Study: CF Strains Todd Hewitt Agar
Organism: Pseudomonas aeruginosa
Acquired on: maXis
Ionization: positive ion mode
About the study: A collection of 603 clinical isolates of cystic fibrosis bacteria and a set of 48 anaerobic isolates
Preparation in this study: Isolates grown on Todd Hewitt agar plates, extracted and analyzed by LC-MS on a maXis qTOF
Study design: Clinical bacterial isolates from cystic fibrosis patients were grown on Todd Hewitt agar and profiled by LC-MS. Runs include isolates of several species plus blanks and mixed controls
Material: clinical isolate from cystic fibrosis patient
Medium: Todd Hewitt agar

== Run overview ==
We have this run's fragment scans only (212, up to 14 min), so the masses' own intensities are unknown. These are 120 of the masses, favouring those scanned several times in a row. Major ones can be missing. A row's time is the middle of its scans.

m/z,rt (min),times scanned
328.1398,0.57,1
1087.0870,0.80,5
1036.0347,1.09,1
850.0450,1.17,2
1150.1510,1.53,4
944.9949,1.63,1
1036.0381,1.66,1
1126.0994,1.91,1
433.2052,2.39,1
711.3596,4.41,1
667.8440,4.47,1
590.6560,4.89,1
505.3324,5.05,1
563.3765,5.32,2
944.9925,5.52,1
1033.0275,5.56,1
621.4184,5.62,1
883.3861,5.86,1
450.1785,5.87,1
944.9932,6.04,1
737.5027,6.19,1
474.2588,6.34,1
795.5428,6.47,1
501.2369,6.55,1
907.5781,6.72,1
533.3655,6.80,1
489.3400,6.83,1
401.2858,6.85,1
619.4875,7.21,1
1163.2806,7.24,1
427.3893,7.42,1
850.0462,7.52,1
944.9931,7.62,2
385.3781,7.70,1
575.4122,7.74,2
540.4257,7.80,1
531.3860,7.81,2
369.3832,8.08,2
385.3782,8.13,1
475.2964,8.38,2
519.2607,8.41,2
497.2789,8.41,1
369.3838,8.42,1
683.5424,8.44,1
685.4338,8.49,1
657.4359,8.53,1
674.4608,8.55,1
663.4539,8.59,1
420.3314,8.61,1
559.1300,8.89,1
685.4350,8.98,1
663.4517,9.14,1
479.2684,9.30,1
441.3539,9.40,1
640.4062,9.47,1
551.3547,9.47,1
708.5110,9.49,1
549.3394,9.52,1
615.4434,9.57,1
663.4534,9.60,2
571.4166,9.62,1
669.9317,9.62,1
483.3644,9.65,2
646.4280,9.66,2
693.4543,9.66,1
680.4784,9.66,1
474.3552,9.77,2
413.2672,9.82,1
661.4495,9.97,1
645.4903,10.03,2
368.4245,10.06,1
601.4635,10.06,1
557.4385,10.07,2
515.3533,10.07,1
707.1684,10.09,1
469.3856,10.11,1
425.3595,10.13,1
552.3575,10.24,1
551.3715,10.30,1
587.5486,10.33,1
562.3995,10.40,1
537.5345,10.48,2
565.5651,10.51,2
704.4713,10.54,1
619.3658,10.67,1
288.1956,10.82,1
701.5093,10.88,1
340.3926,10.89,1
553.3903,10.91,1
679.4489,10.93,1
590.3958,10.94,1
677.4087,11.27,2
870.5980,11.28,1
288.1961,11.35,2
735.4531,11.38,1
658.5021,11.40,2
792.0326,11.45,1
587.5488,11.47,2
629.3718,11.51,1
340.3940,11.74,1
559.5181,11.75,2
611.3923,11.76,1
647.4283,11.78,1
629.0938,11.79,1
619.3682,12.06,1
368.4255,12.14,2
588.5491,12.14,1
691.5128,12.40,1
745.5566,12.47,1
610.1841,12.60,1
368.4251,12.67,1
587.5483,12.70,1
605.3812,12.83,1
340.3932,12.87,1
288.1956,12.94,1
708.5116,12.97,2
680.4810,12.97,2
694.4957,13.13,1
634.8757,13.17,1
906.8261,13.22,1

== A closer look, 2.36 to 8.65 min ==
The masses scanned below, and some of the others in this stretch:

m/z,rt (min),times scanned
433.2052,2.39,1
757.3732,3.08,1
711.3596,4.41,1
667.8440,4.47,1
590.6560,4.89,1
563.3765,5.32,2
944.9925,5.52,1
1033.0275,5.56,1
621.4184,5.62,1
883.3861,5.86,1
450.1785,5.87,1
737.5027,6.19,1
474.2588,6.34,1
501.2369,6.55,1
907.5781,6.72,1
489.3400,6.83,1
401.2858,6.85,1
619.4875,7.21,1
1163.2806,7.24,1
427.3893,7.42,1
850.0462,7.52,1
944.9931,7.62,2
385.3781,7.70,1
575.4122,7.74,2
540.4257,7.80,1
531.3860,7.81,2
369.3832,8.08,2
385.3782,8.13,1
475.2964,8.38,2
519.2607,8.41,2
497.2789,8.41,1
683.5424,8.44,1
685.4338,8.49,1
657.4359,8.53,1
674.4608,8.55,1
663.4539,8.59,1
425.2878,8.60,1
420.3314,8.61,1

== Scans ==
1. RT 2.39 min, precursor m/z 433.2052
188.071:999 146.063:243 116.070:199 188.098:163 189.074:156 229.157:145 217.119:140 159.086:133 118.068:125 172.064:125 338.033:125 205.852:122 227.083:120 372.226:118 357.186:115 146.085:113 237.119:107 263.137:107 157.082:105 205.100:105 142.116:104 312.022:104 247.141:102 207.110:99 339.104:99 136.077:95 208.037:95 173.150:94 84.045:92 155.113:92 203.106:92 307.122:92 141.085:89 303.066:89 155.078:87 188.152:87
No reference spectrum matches. No formula scored well. Fragments with one fitting formula: 116.070 C5H10NO2+, 84.045 C4H6NO+.

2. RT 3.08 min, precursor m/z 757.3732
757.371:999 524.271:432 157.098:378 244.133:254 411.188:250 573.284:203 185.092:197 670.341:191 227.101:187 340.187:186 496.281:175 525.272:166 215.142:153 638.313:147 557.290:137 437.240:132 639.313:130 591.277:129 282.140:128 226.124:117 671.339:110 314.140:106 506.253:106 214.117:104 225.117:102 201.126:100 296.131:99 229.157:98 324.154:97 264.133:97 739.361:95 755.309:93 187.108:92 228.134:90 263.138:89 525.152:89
C32H53N8O13+; most likely C32H52N8O13 as [M+H]+. No structure assigned. This scan alone may not settle the call.
Peak assignments: 185.092: C8H13N2O3+; 187.108: C8H15N2O3+; 201.126: C14H17O+; 215.142: C15H19O+; 228.134: C10H18N3O3+; 244.133: C15H18NO2+; 263.138: C14H19N2O3+; 264.133: C13H18N3O3+; 282.140: C8H20N5O6+; 638.313: C28H44N7O10+; 670.341: C29H48N7O11+ (loss of C3H5NO2); 671.339: C28H47N8O11+ (loss of C4H6O2); 739.361: C32H51N8O12+ (loss of H2O); 757.371: C32H53N8O13+ precursor

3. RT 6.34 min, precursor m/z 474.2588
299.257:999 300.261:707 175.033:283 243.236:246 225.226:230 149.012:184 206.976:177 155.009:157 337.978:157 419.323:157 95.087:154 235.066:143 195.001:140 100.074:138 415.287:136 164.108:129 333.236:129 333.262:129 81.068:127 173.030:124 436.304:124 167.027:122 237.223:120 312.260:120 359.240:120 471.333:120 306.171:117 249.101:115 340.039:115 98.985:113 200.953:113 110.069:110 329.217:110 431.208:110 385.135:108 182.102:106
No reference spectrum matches. No formula scored well. Precursor loses C2H8NO4P to 333.236. Fragments with one fitting formula: 95.087 C7H11+.

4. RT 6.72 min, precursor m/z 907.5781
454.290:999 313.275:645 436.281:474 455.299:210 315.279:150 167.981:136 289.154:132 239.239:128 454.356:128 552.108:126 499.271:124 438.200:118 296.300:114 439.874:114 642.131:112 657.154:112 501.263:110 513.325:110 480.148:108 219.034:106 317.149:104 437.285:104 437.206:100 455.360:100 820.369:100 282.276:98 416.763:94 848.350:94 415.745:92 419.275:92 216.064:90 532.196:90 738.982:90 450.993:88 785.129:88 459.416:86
Ion formula probably C42H89N2O14P2+.
Peak assignments: 282.276: C18H36NO+

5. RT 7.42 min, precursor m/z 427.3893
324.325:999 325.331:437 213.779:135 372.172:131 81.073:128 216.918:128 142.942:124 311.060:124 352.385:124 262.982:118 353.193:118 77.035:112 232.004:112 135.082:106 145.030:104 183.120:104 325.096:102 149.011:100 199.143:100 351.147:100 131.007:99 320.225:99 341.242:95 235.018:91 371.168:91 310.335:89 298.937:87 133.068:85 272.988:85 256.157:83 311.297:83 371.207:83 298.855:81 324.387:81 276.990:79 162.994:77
Ion formula probably C25H51N2O3+.

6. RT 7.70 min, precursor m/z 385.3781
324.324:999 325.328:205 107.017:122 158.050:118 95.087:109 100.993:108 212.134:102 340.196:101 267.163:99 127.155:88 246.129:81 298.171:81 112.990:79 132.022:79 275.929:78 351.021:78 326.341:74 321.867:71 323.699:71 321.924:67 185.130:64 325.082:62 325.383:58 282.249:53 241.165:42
Tentatively N,N-dimethyl-3-(octadecanoylamino)propan-1-amine oxide, CCCCCCCCCCCCCCCCCC(=O)NCCC[N+](C)(C)[O-] or a related isomer (C23H48N2O2, [M+H]+). Likely class: Fatty Acyls. This scan alone may not settle the call.
Peak assignments: 324.324: C21H42NO+ (loss of C2H7NO); 326.341: C21H44NO+ (loss of C2H5NO)

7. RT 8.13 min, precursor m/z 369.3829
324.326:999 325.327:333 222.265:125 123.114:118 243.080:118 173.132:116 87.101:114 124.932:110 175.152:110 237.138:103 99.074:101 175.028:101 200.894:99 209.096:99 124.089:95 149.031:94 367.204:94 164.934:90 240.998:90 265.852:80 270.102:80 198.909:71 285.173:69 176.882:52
Ion formula probably C23H49N2O+.

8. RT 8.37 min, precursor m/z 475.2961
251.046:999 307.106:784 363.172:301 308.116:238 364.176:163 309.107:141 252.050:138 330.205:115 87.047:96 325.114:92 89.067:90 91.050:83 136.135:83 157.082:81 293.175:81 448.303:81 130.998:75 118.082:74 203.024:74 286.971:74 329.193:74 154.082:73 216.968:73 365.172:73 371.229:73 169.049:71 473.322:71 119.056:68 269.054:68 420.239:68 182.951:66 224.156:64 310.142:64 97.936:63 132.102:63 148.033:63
Ion formula probably C28H44O4P+.
Candidates for C28H43O4P [M+H]+, with the chance of each: 0.20 CC(C)(C)CC(C)(C)c1ccc(OP(=O)(O)Oc2ccc(C(C)(C)CC(C)(C)C)cc2)cc1; 0.12 bis(4-tert-butylphenyl) 2-ethylhexyl phosphate, CCCCC(CC)COP(=O)(Oc1ccc(C(C)(C)C)cc1)Oc1ccc(C(C)(C)C)cc1; 0.04 bis(2,4-ditert-butylphenyl) hydrogen phosphate, CC(C)(C)c1ccc(OP(=O)(O)Oc2ccc(C(C)(C)C)cc2C(C)(C)C)c(C(C)(C)C)c1; 0.64 none of these
Peak assignments: 251.046: C12H12O4P+; 307.106: C16H20O4P+; 363.172: C20H28O4P+

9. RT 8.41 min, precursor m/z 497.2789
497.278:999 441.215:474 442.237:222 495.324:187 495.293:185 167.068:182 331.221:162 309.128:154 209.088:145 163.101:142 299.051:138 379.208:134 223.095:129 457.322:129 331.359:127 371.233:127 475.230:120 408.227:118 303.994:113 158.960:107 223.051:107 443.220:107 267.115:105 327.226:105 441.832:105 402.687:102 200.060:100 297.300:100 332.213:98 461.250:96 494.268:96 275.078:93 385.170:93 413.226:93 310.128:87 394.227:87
Ion formula probably C28H43NaO4P+. Another ion of the same compound would help confirm this.

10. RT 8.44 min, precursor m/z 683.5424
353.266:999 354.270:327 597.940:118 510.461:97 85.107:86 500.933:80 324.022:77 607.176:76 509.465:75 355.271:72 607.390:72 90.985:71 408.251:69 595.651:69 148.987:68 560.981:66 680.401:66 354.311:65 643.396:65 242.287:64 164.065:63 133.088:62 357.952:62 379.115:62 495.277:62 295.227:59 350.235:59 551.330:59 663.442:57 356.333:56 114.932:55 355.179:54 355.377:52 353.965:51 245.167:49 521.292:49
The ion is C38H76NaO8+. This scan alone may not settle the call.
Peak assignments: 295.227: C18H31O3+

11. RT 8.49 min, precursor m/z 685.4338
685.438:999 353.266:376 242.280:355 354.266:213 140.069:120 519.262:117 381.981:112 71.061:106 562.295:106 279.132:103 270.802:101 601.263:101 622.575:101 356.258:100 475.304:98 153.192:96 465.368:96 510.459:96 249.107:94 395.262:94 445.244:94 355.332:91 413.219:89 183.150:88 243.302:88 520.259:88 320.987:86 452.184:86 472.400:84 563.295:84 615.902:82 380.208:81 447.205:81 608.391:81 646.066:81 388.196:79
The ion is C42H63NaO4P+. Another ion of the same compound would help confirm this.

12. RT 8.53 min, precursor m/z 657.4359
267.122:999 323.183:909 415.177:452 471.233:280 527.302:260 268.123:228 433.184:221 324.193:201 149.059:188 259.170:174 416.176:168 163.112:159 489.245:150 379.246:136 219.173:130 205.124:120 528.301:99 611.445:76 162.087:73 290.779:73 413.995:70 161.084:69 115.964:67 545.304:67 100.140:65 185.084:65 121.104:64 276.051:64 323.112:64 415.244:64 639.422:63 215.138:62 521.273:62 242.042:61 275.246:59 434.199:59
Tentatively CC(C)(C)c1cc(CCC(=O)OCC(CO)(CO)COC(=O)CCc2cc(C(C)(C)C)c(O)c(C(C)(C)C)c2)cc(C(C)(C)C)c1O (C39H60O8, [M+H]+). Likely class: Benzene and substituted derivatives.
Candidates for C39H60O8 [M+H]+, with the chance of each: 0.61 CC(C)(C)c1cc(CCC(=O)OCC(CO)(CO)COC(=O)CCc2cc(C(C)(C)C)c(O)c(C(C)(C)C)c2)cc(C(C)(C)C)c1O; 0.07 CC(C)(C)c1cc(CCC(=O)OCC(C)(COC(=O)CCc2cc(C(C)(C)C)c(O)c(C(C)(C)C)c2)C(O)O)cc(C(C)(C)C)c1O; 0.32 none of these
Peak assignments: 149.059: C9H9O2+; 163.112: C11H15O+; 219.173: C15H23O+; 259.170: C17H23O2+; 267.122: C14H19O5+; 323.112: C16H19O7+; 323.183: C18H27O5+; 379.246: C22H35O5+; 415.177: C23H27O7+; 415.244: C25H35O5+; 433.184: C23H29O8+; 471.233: C27H35O7+; 489.245: C27H37O8+; 527.302: C31H43O7+; 639.422: C39H59O7+ (loss of H2O)

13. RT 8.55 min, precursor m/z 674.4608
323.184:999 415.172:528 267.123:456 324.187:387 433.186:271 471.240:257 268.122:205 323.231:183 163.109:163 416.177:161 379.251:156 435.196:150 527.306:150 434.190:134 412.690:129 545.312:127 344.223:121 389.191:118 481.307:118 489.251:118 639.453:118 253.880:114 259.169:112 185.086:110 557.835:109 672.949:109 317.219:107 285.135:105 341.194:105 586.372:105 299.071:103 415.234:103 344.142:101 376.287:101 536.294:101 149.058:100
Appears at about the same time as scan 12, and the two masses fit one molecule, C39H60O8, as [M+H]+ there and [M+NH4]+ here. [M+NH4]+ of C39H60O8, probably CC(C)(C)c1cc(CCC(=O)OCC(CO)(CO)COC(=O)CCc2cc(C(C)(C)C)c(O)c(C(C)(C)C)c2)cc(C(C)(C)C)c1O. This scan alone may not settle the call.
Candidates for C39H60O8 [M+NH4]+, with the chance of each: 0.72 CC(C)(C)c1cc(CCC(=O)OCC(CO)(CO)COC(=O)CCc2cc(C(C)(C)C)c(O)c(C(C)(C)C)c2)cc(C(C)(C)C)c1O; 0.28 none of these
Peak assignments: 259.169: C17H23O2+; 267.123: C14H19O5+; 323.184: C18H27O5+; 341.194: C18H29O6+; 344.223: C21H30NO3+; 433.186: C23H29O8+; 545.312: C31H45O8+; 586.372: C34H52NO7+ (loss of C5H12O)

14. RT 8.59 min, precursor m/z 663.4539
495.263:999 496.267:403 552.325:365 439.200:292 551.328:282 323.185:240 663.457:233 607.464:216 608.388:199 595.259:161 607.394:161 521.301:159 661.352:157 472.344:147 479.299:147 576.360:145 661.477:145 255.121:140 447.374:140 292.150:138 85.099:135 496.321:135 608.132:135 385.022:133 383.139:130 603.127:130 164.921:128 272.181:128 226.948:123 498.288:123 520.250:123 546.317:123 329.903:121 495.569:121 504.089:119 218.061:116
C42H64O4P+; most likely C42H63O4P as [M+H]+. No structure assigned. Much of the strong signal is not assigned to this ion.

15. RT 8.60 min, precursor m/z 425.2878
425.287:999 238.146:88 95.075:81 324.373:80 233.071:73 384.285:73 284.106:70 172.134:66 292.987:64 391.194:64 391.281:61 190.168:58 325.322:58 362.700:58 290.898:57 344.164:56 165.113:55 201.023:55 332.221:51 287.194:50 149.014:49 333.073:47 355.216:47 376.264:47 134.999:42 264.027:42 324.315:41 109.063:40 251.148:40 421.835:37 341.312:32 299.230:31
Ion formula probably C22H42NaO6+. Another ion of the same compound would help confirm this.

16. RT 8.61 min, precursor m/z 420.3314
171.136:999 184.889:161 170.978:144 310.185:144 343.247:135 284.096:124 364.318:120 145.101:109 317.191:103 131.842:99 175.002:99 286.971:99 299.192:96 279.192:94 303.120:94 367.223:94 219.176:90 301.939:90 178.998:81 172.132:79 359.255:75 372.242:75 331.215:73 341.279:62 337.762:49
Ion formula probably C22H46NO6+.
Peak assignments: 145.101: C11H13+; 171.136: C10H19O2+; 172.132: C9H18NO2+; 343.247: C19H35O5+

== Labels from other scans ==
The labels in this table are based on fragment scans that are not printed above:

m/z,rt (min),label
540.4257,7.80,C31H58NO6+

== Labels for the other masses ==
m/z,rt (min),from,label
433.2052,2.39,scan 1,unknown
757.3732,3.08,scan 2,probably C32H52N8O13 [M+H]+
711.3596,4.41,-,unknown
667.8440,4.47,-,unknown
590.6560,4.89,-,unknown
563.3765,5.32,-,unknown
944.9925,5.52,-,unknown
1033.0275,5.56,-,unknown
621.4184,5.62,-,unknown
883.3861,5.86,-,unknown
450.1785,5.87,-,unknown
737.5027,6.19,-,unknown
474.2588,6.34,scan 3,unknown
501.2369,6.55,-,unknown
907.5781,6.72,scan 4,tentatively C42H89N2O14P2+
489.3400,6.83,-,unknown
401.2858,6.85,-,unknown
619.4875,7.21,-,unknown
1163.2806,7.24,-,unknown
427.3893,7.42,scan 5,tentatively C25H51N2O3+
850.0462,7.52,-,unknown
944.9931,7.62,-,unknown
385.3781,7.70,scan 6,"tentatively N,N-dimethyl-3-(octadecanoylamino)propan-1-amine oxide or an isomer, C23H48N2O2 [M+H]+, usually a lab contaminant"
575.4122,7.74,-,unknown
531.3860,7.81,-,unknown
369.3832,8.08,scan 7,tentatively C23H49N2O+
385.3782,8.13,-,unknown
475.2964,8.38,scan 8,tentatively C28H44O4P+
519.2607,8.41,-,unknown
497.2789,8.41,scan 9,tentatively C28H43NaO4P+
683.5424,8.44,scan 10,probably C38H76NaO8+
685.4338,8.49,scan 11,probably C42H63NaO4P+
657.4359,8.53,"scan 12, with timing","probably [M+H]+ of the molecule that gives 674.4608 (C39H60O8), usually a lab contaminant"
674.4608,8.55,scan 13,"likely CC(C)(C)c1cc(CCC(=O)OCC(CO)(CO)COC(=O)CCc2cc(C(C)(C)C)c(O)c(C(C)(C)C)c2)cc(C(C)(C)C)c1O, C39H60O8 [M+NH4]+, usually a lab contaminant"
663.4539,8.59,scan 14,probably C42H63O4P [M+H]+ (the spectrum may be mixed)
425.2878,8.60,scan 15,tentatively C22H42NaO6+
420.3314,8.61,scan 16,tentatively C22H46NO6+

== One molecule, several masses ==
- At 8.55 min, 2 masses probably come from one molecule, likely CC(C)(C)c1cc(CCC(=O)OCC(CO)(CO)COC(=O)CCc2cc(C(C)(C)C)c(O)c(C(C)(C)C)c2)cc(C(C)(C)C)c1O (C39H60O8), usually a lab contaminant: 674.4608 [M+NH4]+ and 657.4359 [M+H]+.